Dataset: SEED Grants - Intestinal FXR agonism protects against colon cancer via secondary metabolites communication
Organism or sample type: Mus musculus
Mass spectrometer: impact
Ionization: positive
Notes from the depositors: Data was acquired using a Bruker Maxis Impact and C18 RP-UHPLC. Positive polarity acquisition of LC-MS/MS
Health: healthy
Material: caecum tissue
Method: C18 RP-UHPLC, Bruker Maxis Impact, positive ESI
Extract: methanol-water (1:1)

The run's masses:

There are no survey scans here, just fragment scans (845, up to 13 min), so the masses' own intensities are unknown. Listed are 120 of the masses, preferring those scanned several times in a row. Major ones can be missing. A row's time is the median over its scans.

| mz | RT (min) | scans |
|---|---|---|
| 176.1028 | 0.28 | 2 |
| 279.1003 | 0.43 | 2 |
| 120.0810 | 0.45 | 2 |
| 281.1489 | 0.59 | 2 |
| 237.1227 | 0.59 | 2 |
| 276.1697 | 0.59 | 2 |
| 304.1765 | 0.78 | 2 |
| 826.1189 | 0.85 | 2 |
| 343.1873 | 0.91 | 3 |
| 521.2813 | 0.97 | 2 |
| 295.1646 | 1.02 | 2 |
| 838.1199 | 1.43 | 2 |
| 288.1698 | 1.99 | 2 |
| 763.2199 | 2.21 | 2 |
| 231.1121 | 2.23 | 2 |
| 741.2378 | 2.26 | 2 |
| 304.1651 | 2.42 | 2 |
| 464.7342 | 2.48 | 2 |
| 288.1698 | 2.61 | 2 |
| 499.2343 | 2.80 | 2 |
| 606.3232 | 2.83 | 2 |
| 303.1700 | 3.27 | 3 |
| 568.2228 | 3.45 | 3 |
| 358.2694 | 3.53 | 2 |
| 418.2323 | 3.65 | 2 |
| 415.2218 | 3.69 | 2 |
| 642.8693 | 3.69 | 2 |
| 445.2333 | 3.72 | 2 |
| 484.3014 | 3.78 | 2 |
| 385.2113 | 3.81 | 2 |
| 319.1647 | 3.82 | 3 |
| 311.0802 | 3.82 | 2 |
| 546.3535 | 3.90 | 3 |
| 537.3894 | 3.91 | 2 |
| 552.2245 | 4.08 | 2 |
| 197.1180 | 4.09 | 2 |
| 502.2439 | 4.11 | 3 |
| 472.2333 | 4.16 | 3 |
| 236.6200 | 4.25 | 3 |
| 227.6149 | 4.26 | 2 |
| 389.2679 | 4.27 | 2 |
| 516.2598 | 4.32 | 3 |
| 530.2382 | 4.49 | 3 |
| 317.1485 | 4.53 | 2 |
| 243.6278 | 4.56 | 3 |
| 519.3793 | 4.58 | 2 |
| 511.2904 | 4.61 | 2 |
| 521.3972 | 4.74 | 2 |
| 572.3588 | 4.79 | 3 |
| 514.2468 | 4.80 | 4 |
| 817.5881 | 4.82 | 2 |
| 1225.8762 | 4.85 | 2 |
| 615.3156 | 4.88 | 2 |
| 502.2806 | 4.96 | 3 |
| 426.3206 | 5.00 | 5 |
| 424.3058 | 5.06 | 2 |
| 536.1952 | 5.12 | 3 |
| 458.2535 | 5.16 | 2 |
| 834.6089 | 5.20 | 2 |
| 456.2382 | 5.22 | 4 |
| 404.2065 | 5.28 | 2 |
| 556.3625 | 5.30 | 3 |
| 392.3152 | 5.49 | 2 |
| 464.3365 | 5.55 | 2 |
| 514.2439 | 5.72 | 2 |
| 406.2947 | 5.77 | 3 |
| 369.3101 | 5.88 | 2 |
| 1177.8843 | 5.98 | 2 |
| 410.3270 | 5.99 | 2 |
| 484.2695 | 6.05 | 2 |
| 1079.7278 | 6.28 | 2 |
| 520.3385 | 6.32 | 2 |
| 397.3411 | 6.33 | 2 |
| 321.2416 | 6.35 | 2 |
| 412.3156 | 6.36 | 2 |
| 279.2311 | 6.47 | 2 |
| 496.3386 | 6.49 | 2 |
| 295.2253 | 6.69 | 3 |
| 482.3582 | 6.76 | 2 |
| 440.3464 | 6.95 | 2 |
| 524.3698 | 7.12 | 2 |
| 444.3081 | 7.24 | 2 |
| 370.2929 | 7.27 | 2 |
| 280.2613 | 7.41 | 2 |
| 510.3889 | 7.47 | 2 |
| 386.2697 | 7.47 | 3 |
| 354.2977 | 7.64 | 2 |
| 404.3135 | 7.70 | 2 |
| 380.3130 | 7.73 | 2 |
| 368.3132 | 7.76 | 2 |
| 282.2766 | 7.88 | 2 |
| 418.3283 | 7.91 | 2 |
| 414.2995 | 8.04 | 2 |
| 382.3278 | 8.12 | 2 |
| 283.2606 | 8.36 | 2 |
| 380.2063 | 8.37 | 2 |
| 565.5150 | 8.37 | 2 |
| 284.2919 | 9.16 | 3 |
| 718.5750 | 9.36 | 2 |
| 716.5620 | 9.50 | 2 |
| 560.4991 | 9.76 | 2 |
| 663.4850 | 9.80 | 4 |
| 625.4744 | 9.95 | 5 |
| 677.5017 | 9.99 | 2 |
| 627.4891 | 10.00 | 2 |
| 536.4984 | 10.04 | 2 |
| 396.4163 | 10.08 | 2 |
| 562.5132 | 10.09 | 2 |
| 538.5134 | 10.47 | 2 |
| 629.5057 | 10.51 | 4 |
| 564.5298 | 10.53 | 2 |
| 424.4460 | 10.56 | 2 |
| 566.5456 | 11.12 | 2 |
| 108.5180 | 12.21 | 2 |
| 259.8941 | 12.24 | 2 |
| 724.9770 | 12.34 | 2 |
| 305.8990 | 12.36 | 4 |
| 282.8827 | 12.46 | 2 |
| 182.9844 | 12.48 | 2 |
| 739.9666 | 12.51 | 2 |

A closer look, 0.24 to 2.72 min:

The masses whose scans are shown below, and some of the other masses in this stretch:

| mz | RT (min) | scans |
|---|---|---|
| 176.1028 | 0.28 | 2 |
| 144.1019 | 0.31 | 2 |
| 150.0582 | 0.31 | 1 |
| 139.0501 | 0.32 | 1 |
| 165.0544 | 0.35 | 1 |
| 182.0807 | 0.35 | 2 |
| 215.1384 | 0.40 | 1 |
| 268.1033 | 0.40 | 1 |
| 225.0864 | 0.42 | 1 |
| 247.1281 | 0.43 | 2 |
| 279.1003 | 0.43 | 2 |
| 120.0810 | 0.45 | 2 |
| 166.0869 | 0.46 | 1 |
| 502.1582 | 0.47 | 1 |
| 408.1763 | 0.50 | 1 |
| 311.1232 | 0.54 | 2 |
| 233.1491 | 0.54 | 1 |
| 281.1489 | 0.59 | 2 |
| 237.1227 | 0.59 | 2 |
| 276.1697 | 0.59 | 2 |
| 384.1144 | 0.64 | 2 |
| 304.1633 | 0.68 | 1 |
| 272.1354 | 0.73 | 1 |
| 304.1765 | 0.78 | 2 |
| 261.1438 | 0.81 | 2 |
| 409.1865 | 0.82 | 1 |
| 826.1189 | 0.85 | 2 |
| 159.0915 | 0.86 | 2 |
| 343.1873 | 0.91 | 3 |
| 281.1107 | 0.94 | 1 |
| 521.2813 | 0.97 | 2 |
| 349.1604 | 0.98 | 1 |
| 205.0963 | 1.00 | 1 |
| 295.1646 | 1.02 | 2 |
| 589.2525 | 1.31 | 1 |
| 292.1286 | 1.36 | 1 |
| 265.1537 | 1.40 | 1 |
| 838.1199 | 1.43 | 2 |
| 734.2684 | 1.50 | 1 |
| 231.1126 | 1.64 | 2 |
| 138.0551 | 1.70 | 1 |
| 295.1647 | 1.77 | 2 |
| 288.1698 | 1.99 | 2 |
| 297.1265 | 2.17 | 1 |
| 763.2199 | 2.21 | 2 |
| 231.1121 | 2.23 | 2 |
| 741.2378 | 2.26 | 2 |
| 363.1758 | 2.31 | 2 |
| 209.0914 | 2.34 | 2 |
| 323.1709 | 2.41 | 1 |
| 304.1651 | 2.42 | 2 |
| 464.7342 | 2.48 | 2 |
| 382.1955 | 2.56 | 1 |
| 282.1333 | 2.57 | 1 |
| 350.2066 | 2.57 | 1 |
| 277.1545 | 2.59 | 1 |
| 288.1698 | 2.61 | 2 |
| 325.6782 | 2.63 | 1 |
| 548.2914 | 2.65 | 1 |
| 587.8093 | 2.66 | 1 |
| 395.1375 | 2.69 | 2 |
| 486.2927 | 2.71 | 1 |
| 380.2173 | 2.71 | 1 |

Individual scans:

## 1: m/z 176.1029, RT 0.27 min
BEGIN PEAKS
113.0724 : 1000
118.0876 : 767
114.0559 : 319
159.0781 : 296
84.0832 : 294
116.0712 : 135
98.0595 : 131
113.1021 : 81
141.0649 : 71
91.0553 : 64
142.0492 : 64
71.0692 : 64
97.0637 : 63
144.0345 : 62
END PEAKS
Ion formula C6H14N3O3+; adduct and structure open. This scan alone may not settle the call.

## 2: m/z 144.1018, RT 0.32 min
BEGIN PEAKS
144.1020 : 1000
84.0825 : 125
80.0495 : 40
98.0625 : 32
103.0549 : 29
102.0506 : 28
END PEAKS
Ion formula probably C7H14NO2+.

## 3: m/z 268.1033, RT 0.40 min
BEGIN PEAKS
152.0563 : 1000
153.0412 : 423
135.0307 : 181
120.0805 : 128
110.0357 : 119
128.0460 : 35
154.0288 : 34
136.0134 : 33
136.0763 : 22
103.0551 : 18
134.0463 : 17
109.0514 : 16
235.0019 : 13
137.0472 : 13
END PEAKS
C10H13N5O4, seen as [M+H]+. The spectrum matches 2'-Deoxyguanosine, Nc1nc2c(ncn2C2CC(O)C(CO)O2)c(=O)[nH]1 (MSI level 2).
Annotated peaks:
  109.0514: C4H5N4+
  128.0460: C4H6N3O2+
  134.0463: C5H4N5+
  135.0307: C5H3N4O+
  152.0563: C5H6N5O+ protonated guanine
  153.0412: C5H5N4O2+

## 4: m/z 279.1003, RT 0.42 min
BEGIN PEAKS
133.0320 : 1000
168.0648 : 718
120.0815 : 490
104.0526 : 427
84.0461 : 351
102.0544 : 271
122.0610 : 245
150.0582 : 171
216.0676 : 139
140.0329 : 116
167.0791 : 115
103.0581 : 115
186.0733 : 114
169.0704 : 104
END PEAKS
[M+H]+ of C10H18N2O5S, probably gamma-Glutamylmethionine, CSCCC(NC(=O)CCC(N)C(=O)O)C(=O)O. Confidence 0.74. Class: Carboxylic acids and derivatives.
Annotated peaks:
  102.0544: C4H8NO2+
  104.0526: C4H10NS+
  120.0815: C8H10N+
  122.0610: C7H8NO+
  133.0320: C5H9O2S+
  140.0329: C6H6NO3+
  150.0582: C5H12NO2S+
  168.0648: C8H10NO3+
  216.0676: C9H14NO3S+
Candidates for C10H18N2O5S [M+H]+, with the chance of each:
  gamma-Glutamylmethionine, CSCCC(NC(=O)CCC(N)C(=O)O)C(=O)O, p=0.74
  not listed, p=0.26

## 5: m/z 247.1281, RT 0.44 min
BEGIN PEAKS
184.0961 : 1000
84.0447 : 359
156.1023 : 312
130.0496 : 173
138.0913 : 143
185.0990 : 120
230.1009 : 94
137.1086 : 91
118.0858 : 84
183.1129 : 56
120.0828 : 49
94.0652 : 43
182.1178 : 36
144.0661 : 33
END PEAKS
[M+H]+ of C10H18N2O5; best candidate, uncertain: gamma-glutamylvaline, CC(C)C(NC(=O)CCC(N)C(=O)O)C(=O)O. Confidence 0.52. Class: Carboxylic acids and derivatives.
Annotated peaks:
  84.0447: C4H6NO+
  94.0652: C6H8N+
  118.0858: C5H12NO2+
  130.0496: C5H8NO3+
  138.0913: C8H12NO+
  156.1023: C8H14NO2+
  183.1129: C9H15N2O2+
  184.0961: C9H14NO3+
  230.1009: C10H16NO5+
Candidates for C10H18N2O5 [M+H]+, with the chance of each:
  gamma-glutamylvaline, CC(C)C(NC(=O)CCC(N)C(=O)O)C(=O)O, p=0.52
  2-amino-5-[[(1S)-1-carboxybutyl]amino]-5-oxopentanoic acid, CCCC(NC(=O)CCC(N)C(=O)O)C(=O)O, p=0.04
  H-glu-val-oh, CC(C)C(NC(=O)C(N)CCC(=O)O)C(=O)O, p=0.03
  not listed, p=0.41

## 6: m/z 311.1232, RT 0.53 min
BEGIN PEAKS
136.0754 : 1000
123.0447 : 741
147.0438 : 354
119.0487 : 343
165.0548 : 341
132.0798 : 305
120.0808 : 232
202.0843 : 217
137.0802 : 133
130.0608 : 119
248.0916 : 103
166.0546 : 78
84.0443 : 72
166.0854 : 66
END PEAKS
[M+H]+ of C14H18N2O6, probably Glutamyltyrosine, NC(CCC(=O)NC(Cc1ccc(O)cc1)C(=O)O)C(=O)O. Confidence 0.90. Class: Carboxylic acids and derivatives.
Annotated peaks:
  84.0443: C4H6NO+
  119.0487: C8H7O+
  120.0808: C8H10N+ phenylalanine immonium
  123.0447: C7H7O2+
  132.0798: C9H10N+
  136.0754: C8H10NO+ tyrosine immonium
  147.0438: C9H7O2+
  165.0548: C9H9O3+
  166.0854: C9H12NO2+
  202.0843: C12H12NO2+
  248.0916: C13H14NO4+
Candidates for C14H18N2O6 [M+H]+, with the chance of each:
  Glutamyltyrosine, NC(CCC(=O)NC(Cc1ccc(O)cc1)C(=O)O)C(=O)O, p=0.90
  not listed, p=0.10

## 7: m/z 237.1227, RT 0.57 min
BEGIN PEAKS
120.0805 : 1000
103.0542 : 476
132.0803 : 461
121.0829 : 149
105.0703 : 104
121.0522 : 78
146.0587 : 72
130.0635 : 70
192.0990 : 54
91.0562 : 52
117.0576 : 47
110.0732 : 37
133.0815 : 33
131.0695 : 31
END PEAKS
Ion C12H17N2O3+, likely [M+H]+ of C12H16N2O3; structure open. Confidence 0.94.
Annotated peaks:
  103.0542: C8H7+
  105.0703: C8H9+
  120.0805: C8H10N+
  130.0635: C9H8N+
  132.0803: C9H10N+
  146.0587: C9H8NO+

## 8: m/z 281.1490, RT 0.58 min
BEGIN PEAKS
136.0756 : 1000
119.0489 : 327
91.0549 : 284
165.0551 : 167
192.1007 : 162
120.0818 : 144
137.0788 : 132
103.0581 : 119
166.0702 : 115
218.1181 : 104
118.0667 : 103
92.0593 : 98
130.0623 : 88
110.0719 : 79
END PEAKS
Ion C14H21N2O4+, likely [M+H]+ of C14H20N2O4; structure open. Confidence 0.71.
Annotated peaks:
  91.0549: C7H7+
  119.0489: C8H7O+
  120.0818: C8H10N+
  136.0756: C8H10NO+
  165.0551: C9H9O3+
  192.1007: C11H14NO2+
  218.1181: C13H16NO2+

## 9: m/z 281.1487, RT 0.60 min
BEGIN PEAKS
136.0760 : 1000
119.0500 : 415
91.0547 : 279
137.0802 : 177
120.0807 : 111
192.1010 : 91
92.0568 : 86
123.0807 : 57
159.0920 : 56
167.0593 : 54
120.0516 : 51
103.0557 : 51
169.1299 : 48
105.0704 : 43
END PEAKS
Ion C14H21N2O4+, likely [M+H]+ of C14H20N2O4; structure open. Confidence 0.98. Class: Carboxylic acids and derivatives.
Annotated peaks:
  91.0547: C7H7+
  105.0704: C8H9+
  119.0500: C8H7O+
  120.0807: C8H10N+
  123.0807: C8H11O+
  136.0760: C8H10NO+
  159.0920: C10H11N2+
  167.0593: C11H7N2+
  192.1010: C11H14NO2+
Candidates for C14H20N2O4 [M+H]+, with the chance of each:
  Tyrosyl-Valine, CC(C)C(NC(=O)C(N)Cc1ccc(O)cc1)C(=O)O, p=0.20
  2-(5-aminopentanoylamino)-3-(4-hydroxyphenyl)propanoic acid, NCCCCC(=O)NC(Cc1ccc(O)cc1)C(=O)O, p=0.07
  CC(N)C(C)C(=O)NC(Cc1ccc(O)cc1)C(=O)O, p=0.05
  Val-Tyr, CC(C)C(N)C(=O)NC(Cc1ccc(O)cc1)C(=O)O, p=0.04
  not listed, p=0.64

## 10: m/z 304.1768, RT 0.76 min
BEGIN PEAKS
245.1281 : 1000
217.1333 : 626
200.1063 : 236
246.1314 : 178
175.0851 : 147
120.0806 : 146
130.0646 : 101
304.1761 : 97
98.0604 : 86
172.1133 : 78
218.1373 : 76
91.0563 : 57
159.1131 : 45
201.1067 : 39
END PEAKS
[M+H]+ of C15H21N5O2; probably N=C(N)NCCCC1NC(=O)C(Cc2ccccc2)NC1=O or a near isomer. Confidence 0.73. Class: Carboxylic acids and derivatives.
Annotated peaks:
  98.0604: C5H8NO+
  120.0806: C8H10N+
  130.0646: C9H8N+
  159.1131: C7H15N2O2+
  172.1133: C12H14N+
  175.0851: C10H11N2O+
  200.1063: C13H14NO+
  217.1333: C13H17N2O+
  245.1281: C14H17N2O2+
  304.1761: C15H22N5O2+ (precursor)

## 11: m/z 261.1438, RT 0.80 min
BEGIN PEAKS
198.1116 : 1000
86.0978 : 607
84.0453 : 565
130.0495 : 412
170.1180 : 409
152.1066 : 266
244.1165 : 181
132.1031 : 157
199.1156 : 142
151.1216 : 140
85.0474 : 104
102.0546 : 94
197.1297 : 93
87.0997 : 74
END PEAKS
C11H20N2O5, [M+H]+: gamma-Glutamylleucine or an isomer (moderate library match). CC(C)CC(NC(=O)CCC(N)C(=O)O)C(=O)O.
Annotated peaks:
  84.0453: C4H6NO+
  86.0978: C5H12N+
  130.0495: C5H8NO3+
  132.1031: C6H14NO2+
  152.1066: C9H14NO+
  170.1180: C9H16NO2+
  197.1297: C10H17N2O2+
  198.1116: C10H16NO3+

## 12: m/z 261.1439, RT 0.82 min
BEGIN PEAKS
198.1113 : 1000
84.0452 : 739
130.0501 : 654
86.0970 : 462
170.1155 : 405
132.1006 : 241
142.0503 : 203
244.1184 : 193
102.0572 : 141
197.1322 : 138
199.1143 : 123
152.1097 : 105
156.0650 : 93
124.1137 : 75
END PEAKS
[M+H]+ of C11H20N2O5; probably gamma-Glutamylleucine, CC(C)CC(NC(=O)CCC(N)C(=O)O)C(=O)O or a near isomer. Confidence 0.88.
Annotated peaks:
  84.0452: C4H6NO+
  86.0970: C5H12N+
  130.0501: C5H8NO3+
  132.1006: C6H14NO2+
  142.0503: C6H8NO3+
  156.0650: C7H10NO3+
  170.1155: C9H16NO2+
  198.1113: C10H16NO3+
  244.1184: C11H18NO5+
Candidates for C11H20N2O5 [M+H]+, with the chance of each:
  gamma-Glutamylleucine, CC(C)CC(NC(=O)CCC(N)C(=O)O)C(=O)O, p=0.46
  gamma-Glu-Ile, CCC(C)C(NC(=O)CCC(N)C(=O)O)C(=O)O, p=0.05
  CC(C)CC(NC(CCC(N)=O)C(=O)O)C(=O)O, p=0.04
  Glu-Leu, CC(C)CC(NC(=O)C(N)CCC(=O)O)C(=O)O, p=0.03
  not listed, p=0.42

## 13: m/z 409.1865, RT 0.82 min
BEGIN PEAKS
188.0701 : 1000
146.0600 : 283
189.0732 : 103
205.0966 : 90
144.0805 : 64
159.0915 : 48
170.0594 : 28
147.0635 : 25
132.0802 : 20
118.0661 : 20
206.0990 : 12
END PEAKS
Ion formula C22H25N4O4+; adduct and structure open. Confidence 0.99. Class: Indoles and derivatives.
Annotated peaks:
  144.0805: C10H10N+
  146.0600: C9H8NO+
  159.0915: C10H11N2+
  188.0701: C11H10NO2+
  205.0966: C11H13N2O2+

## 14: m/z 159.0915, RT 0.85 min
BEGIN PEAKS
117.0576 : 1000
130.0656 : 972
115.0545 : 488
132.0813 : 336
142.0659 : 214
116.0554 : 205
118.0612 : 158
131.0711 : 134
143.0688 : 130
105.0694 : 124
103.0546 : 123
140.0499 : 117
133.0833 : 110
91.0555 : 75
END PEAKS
Ion C10H11N2+, likely [M+H]+ of C10H10N2; structure open. Confidence 0.94. Class: Indoles and derivatives.
Annotated peaks:
  91.0555: C7H7+
  103.0546: C8H7+
  105.0694: C8H9+
  115.0545: C9H7+
  130.0656: C9H8N+
  132.0813: C9H10N+
  142.0659: C10H8N+
Candidates for C10H10N2 [M+H]+, with the chance of each:
  1,2,3,4-tetrahydropyrrolo[2,3-b]indole, c1ccc2c3c([nH]c2c1)NCC3, p=0.39
  3-(aziridin-2-yl)-1H-indole, c1ccc2c(C3CN3)c[nH]c2c1, p=0.10
  2-(1H-indol-3-yl)ethanimine, N=CCc1c[nH]c2ccccc12, p=0.06
  not listed, p=0.45

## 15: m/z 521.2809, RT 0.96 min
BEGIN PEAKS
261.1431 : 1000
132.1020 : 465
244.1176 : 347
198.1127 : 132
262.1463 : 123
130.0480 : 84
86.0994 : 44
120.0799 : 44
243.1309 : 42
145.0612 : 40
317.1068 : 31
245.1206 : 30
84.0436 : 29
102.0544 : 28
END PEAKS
Ion formula C22H41N4O10+; adduct and structure open. Confidence 0.99. Class: Carboxylic acids and derivatives.
Annotated peaks:
  120.0799: C8H10N+
  132.1020: C6H14NO2+
  145.0612: C5H9N2O3+
  198.1127: C10H16NO3+
  244.1176: C11H18NO5+
  261.1431: C11H21N2O5+

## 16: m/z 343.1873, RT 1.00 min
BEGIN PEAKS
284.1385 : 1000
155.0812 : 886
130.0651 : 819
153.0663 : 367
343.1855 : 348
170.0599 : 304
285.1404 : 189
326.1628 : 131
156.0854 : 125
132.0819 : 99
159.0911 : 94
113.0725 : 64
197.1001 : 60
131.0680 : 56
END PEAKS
Tentatively NC(N)=NCCCC1NC(=O)C(Cc2c[nH]c3ccccc23)NC1=O or a related isomer (C17H22N6O2, [M+H]+). Confidence 0.53.
Annotated peaks:
  130.0651: C9H8N+
  132.0819: C9H10N+
  153.0663: C7H9N2O2+
  155.0812: C7H11N2O2+
  159.0911: C10H11N2+
  170.0599: C11H8NO+
  284.1385: C16H18N3O2+
  326.1628: C17H20N5O2+
  343.1855: C17H23N6O2+ (precursor)

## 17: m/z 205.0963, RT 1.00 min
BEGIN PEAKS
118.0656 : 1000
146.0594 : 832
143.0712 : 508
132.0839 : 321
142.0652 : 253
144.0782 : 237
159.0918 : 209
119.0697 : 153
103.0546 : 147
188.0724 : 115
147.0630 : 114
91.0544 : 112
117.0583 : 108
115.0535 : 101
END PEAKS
Level 3: C11H12N2O2 | [M+H]+ | Tryptophan or isomer | NC(Cc1c[nH]c2ccccc12)C(=O)O.
Annotated peaks:
  91.0544: C7H7+
  115.0535: C9H7+
  118.0656: C8H8N+
  142.0652: C10H8N+
  146.0594: C9H8NO+
  159.0918: C10H11N2+

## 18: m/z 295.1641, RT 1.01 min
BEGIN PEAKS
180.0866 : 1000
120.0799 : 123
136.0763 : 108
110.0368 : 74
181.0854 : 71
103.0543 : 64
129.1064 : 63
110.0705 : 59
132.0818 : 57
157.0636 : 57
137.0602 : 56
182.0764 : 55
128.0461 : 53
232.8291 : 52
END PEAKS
Ion formula probably C15H23N2O4+. This scan alone may not settle the call. Some main peaks are unassigned, so the spectrum may be mixed.

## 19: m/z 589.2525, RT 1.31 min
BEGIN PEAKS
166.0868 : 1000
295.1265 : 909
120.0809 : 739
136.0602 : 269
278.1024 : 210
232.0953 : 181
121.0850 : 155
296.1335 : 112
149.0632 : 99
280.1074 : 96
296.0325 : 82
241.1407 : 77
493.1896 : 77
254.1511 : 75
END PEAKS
Ion formula C28H37N4O10+; adduct and structure open. This scan alone may not settle the call. Confidence 0.93.
Annotated peaks:
  120.0809: C8H10N+
  136.0602: C4H10NO4+
  166.0868: C9H12NO2+
  232.0953: C13H14NO3+
  278.1024: C14H16NO5+
  280.1074: C16H14N3O2+
  296.1335: C11H22NO8+
  493.1896: C22H29N4O9+

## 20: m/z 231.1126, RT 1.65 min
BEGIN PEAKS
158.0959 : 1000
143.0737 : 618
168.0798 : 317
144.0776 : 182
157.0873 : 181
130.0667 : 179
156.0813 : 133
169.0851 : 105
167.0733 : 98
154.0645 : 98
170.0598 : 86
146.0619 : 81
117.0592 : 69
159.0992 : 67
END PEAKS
Tentative: Tetrahydroharman-3-carboxylic acid (C13H14N2O2, [M+H]+), CC1NC(C(=O)O)Cc2c1[nH]c1ccccc21, or a close isomer.
Annotated peaks:
  154.0645: C11H8N+
  156.0813: C11H10N+
  158.0959: C11H12N+
  168.0798: C12H10N+

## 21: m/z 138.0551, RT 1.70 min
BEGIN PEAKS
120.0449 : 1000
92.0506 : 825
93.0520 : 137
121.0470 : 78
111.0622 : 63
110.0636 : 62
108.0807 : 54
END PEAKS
Neutral formula C7H7NO2 ([M+H]+); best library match 2-Aminobenzoic acid, SMILES Nc1ccccc1C(=O)O. The isomer 2-Pyridylacetic acid (O=C(O)Cc1ccccn1) fits about as well. (Benzenoids > Benzene and substituted derivatives).
Annotated peaks:
  92.0506: C6H6N+
  120.0449: C7H6NO+

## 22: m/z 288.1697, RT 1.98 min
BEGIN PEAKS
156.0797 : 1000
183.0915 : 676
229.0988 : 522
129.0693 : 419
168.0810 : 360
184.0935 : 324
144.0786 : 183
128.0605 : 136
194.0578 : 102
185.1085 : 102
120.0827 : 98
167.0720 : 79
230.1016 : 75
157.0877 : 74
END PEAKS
Ion formula probably C16H22N3O2+. Confidence 0.62.
Annotated peaks:
  129.0693: C10H9+
  156.0797: C11H10N+
  168.0810: C12H10N+
  183.0915: C12H11N2+
  185.1085: C12H13N2+
  229.0988: C13H13N2O2+

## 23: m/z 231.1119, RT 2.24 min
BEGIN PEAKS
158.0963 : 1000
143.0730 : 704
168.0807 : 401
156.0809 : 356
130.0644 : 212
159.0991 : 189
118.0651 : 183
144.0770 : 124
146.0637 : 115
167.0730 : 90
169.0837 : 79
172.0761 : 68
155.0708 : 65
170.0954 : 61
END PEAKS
[M+H]+ of C13H14N2O2. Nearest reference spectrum Tetrahydroharman-3-carboxylic acid, CC1NC(C(=O)O)Cc2c1[nH]c1ccccc21; the fit is partial, so an isomer is as likely. Compound class: Alkaloids and derivatives / Harmala alkaloids.
Annotated peaks:
  118.0651: C8H8N+
  130.0644: C9H8N+
  156.0809: C11H10N+
  158.0963: C11H12N+
  168.0807: C12H10N+

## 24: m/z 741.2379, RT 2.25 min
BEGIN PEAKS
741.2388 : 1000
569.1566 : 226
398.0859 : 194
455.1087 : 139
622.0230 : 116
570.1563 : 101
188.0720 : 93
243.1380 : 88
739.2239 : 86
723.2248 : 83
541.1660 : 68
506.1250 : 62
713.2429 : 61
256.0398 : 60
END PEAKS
Mass differences fit H2O to 723.2248, CO to 713.2429. Ranked ion formulas (unconfirmed): C38H37N4O12+, score 0.11. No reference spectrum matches.

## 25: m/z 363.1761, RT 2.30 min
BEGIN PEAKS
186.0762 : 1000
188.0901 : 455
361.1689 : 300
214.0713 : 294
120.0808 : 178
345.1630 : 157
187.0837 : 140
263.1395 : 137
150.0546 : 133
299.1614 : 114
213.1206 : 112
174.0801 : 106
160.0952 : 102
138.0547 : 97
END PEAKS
Mass differences fit H2O to 345.1630, CH2O2 + H2O to 299.1614, C8H13NO5 to 160.0952. Ranked ion formulas (unconfirmed): C15H27N2O8+, score 0.51. If right, neutral C15H26N2O8, [M+H]+. Under C15H27N2O8+: fragments: 345.1630 C15H25N2O7+, 299.1614 C14H23N2O5+, 263.1395 C14H19N2O3+, 214.0713 C9H12NO5+, 188.0901 C8H14NO4+, 186.0762 C8H12NO4+, 160.0952 C7H14NO3+, 150.0546 C8H8NO2+, 138.0547 C7H8NO2+, 120.0808 C8H10N+. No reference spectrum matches.

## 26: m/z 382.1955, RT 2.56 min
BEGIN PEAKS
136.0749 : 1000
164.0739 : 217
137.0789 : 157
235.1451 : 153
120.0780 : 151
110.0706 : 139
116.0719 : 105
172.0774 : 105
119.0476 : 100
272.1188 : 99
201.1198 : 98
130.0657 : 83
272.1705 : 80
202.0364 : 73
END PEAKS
Ion C18H28N3O6+, likely [M+H]+ of C18H27N3O6; structure open. Confidence 0.76.
Annotated peaks:
  110.0706: C5H8N3+
  116.0719: C5H10NO2+
  130.0657: C9H8N+
  136.0749: C8H10NO+
  235.1451: C13H19N2O2+
Candidates for C18H27N3O6 [M+H]+, with the chance of each:
  Tyr-Ser-Leu, CC(C)CC(NC(=O)C(CO)NC(=O)C(N)Cc1ccc(O)cc1)C(=O)O, p=0.15
  Tyr-Val-Thr, CC(C)C(NC(=O)C(N)Cc1ccc(O)cc1)C(=O)NC(C(=O)O)C(C)O, p=0.09
  Tyr-Leu-Ser, CC(C)CC(NC(=O)C(N)Cc1ccc(O)cc1)C(=O)NC(CO)C(=O)O, p=0.04
  Tyr-Ser-Ile, CCC(C)C(NC(=O)C(CO)NC(=O)C(N)Cc1ccc(O)cc1)C(=O)O, p=0.03
  not listed, p=0.69

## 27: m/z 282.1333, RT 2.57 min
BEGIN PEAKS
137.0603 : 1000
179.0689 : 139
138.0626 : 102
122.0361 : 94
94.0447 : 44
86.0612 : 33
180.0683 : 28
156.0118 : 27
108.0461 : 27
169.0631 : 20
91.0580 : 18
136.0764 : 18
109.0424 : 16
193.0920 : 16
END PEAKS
Ion formula probably C14H20NO5+. Confidence 0.62. Class: Phenols.
Annotated peaks:
  137.0603: C8H9O2+
  179.0689: C10H11O3+

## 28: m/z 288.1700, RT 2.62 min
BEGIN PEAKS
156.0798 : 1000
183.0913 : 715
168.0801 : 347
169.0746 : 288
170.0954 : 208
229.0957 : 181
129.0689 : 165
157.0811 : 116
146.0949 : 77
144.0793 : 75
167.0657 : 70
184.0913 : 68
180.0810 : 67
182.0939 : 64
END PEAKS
Ion formula probably C16H22N3O2+. Confidence 0.62.
Annotated peaks:
  129.0689: C10H9+
  144.0793: C10H10N+
  146.0949: C10H12N+
  156.0798: C11H10N+
  168.0801: C12H10N+
  169.0746: C11H9N2+
  170.0954: C12H12N+
  180.0810: C13H10N+
  183.0913: C12H11N2+
  229.0957: C13H13N2O2+

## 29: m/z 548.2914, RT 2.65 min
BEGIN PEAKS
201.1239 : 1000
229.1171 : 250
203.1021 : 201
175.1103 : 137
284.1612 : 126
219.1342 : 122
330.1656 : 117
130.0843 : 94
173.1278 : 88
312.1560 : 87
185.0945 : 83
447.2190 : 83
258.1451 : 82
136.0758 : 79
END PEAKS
Ion C23H42N5O10+, likely [M+H]+ of C23H41N5O10; structure open. Confidence 0.94. Class: Carboxylic acids and derivatives.
Annotated peaks:
  136.0758: C8H10NO+
  173.1278: C8H17N2O2+
  175.1103: C12H15O+
  185.0945: C13H13O+
  201.1239: C9H17N2O3+
  203.1021: C8H15N2O4+
  219.1342: C9H19N2O4+
  229.1171: C10H17N2O4+
  258.1451: C11H20N3O4+
  312.1560: C14H22N3O5+
  330.1656: C14H24N3O6+

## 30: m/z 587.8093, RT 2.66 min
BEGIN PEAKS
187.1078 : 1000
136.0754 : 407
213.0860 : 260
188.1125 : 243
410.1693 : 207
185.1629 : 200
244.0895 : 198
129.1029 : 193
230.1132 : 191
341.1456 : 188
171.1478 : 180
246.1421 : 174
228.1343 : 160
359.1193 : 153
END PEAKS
No formula scored well. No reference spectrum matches.

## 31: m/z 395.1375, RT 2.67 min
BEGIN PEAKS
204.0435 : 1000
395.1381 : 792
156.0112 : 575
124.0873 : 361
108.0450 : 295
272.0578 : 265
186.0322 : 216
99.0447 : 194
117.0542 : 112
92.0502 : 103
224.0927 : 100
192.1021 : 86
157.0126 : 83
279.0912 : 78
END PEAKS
Ion C17H23N4O5S+, likely [M+H]+ of C17H22N4O5S; structure open. Confidence 0.94.
Annotated peaks:
  92.0502: C6H6N+
  99.0447: C5H7O2+
  108.0450: C6H6NO+
  117.0542: C5H9O3+
  124.0873: C6H10N3+
  156.0112: C6H6NO2S+
  192.1021: C11H14NO2+
  272.0578: C11H14NO5S+
  279.0912: C12H15N4O2S+
  395.1381: C17H23N4O5S+ (precursor)
Candidates for C17H22N4O5S [M+H]+, with the chance of each:
  Cc1cc(C)nc(NS(=O)(=O)c2ccc(NC3CC(O)C(CO)O3)cc2)n1 (in silico), p=0.17
  not listed, p=0.83

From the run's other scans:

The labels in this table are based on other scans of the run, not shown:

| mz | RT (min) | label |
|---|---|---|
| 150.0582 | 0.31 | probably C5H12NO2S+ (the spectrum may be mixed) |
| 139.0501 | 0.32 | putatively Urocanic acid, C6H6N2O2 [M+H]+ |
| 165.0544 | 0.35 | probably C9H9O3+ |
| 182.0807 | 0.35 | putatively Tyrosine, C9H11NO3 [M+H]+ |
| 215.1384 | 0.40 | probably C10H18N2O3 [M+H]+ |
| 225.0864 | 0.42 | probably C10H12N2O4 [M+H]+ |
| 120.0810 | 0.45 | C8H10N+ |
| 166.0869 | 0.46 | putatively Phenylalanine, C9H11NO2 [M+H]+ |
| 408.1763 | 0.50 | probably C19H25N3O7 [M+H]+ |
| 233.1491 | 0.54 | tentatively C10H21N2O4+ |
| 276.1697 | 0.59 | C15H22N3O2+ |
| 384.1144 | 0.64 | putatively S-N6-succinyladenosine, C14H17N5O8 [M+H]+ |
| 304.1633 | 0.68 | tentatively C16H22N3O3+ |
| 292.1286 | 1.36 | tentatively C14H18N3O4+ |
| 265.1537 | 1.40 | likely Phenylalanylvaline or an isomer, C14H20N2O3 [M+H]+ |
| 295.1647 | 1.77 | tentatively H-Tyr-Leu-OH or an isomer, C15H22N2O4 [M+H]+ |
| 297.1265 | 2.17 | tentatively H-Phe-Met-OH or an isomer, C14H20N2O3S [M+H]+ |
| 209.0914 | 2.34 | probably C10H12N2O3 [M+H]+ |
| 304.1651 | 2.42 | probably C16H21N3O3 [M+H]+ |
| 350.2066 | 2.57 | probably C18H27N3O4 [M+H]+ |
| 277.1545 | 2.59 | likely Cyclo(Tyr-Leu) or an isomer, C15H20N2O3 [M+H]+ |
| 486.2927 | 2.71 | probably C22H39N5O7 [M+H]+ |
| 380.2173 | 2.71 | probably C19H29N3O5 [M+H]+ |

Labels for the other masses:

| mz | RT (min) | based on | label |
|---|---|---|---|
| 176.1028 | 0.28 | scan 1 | probably C6H14N3O3+ |
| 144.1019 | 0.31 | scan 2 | tentatively C7H14NO2+ |
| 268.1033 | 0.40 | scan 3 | putatively 2'-Deoxyguanosine, C10H13N5O4 [M+H]+ |
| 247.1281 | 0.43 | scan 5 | tentatively gamma-glutamylvaline, C10H18N2O5 [M+H]+ |
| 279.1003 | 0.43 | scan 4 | likely gamma-Glutamylmethionine, C10H18N2O5S [M+H]+ |
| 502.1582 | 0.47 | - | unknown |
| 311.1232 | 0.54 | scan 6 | likely Glutamyltyrosine, C14H18N2O6 [M+H]+ |
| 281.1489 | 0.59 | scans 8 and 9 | probably C14H20N2O4 [M+H]+ |
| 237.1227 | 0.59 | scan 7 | probably C12H16N2O3 [M+H]+ |
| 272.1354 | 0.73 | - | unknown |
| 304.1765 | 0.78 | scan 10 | likely N=C(N)NCCCC1NC(=O)C(Cc2ccccc2)NC1=O or an isomer, C15H21N5O2 [M+H]+ |
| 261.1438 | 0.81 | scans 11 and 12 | likely gamma-Glutamylleucine or an isomer, C11H20N2O5 [M+H]+ |
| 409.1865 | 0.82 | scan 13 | C22H25N4O4+ |
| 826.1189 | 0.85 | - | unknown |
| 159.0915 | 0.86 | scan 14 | probably C10H10N2 [M+H]+ |
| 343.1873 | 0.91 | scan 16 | tentatively NC(N)=NCCCC1NC(=O)C(Cc2c[nH]c3ccccc23)NC1=O or an isomer, C17H22N6O2 [M+H]+ |
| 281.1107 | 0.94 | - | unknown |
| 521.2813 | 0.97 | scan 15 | C22H41N4O10+ |
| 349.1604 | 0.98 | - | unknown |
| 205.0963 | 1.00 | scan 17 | tentatively Tryptophan or an isomer, C11H12N2O2 [M+H]+ |
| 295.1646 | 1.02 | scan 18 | tentatively C15H23N2O4+ (the spectrum may be mixed) |
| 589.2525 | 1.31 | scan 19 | probably C28H37N4O10+ |
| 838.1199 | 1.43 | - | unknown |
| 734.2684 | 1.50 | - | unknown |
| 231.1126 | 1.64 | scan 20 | tentatively Tetrahydroharman-3-carboxylic acid or an isomer, C13H14N2O2 [M+H]+ |
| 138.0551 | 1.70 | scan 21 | putatively 2-Aminobenzoic acid or an isomer, C7H7NO2 [M+H]+ |
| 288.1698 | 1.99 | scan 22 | tentatively C16H22N3O2+ |
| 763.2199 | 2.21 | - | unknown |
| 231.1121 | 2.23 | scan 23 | tentatively Tetrahydroharman-3-carboxylic acid or an isomer, C13H14N2O2 [M+H]+ |
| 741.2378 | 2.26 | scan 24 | unknown |
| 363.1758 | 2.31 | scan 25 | unknown |
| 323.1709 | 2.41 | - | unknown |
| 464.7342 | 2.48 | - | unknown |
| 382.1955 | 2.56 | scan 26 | probably C18H27N3O6 [M+H]+ |
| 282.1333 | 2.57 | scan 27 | tentatively C14H20NO5+ |
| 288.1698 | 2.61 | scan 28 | tentatively C16H22N3O2+ |
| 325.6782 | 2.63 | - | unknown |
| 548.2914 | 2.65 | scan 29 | probably C23H41N5O10 [M+H]+ |
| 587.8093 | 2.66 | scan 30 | unknown |
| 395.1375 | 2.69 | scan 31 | probably C17H22N4O5S [M+H]+ |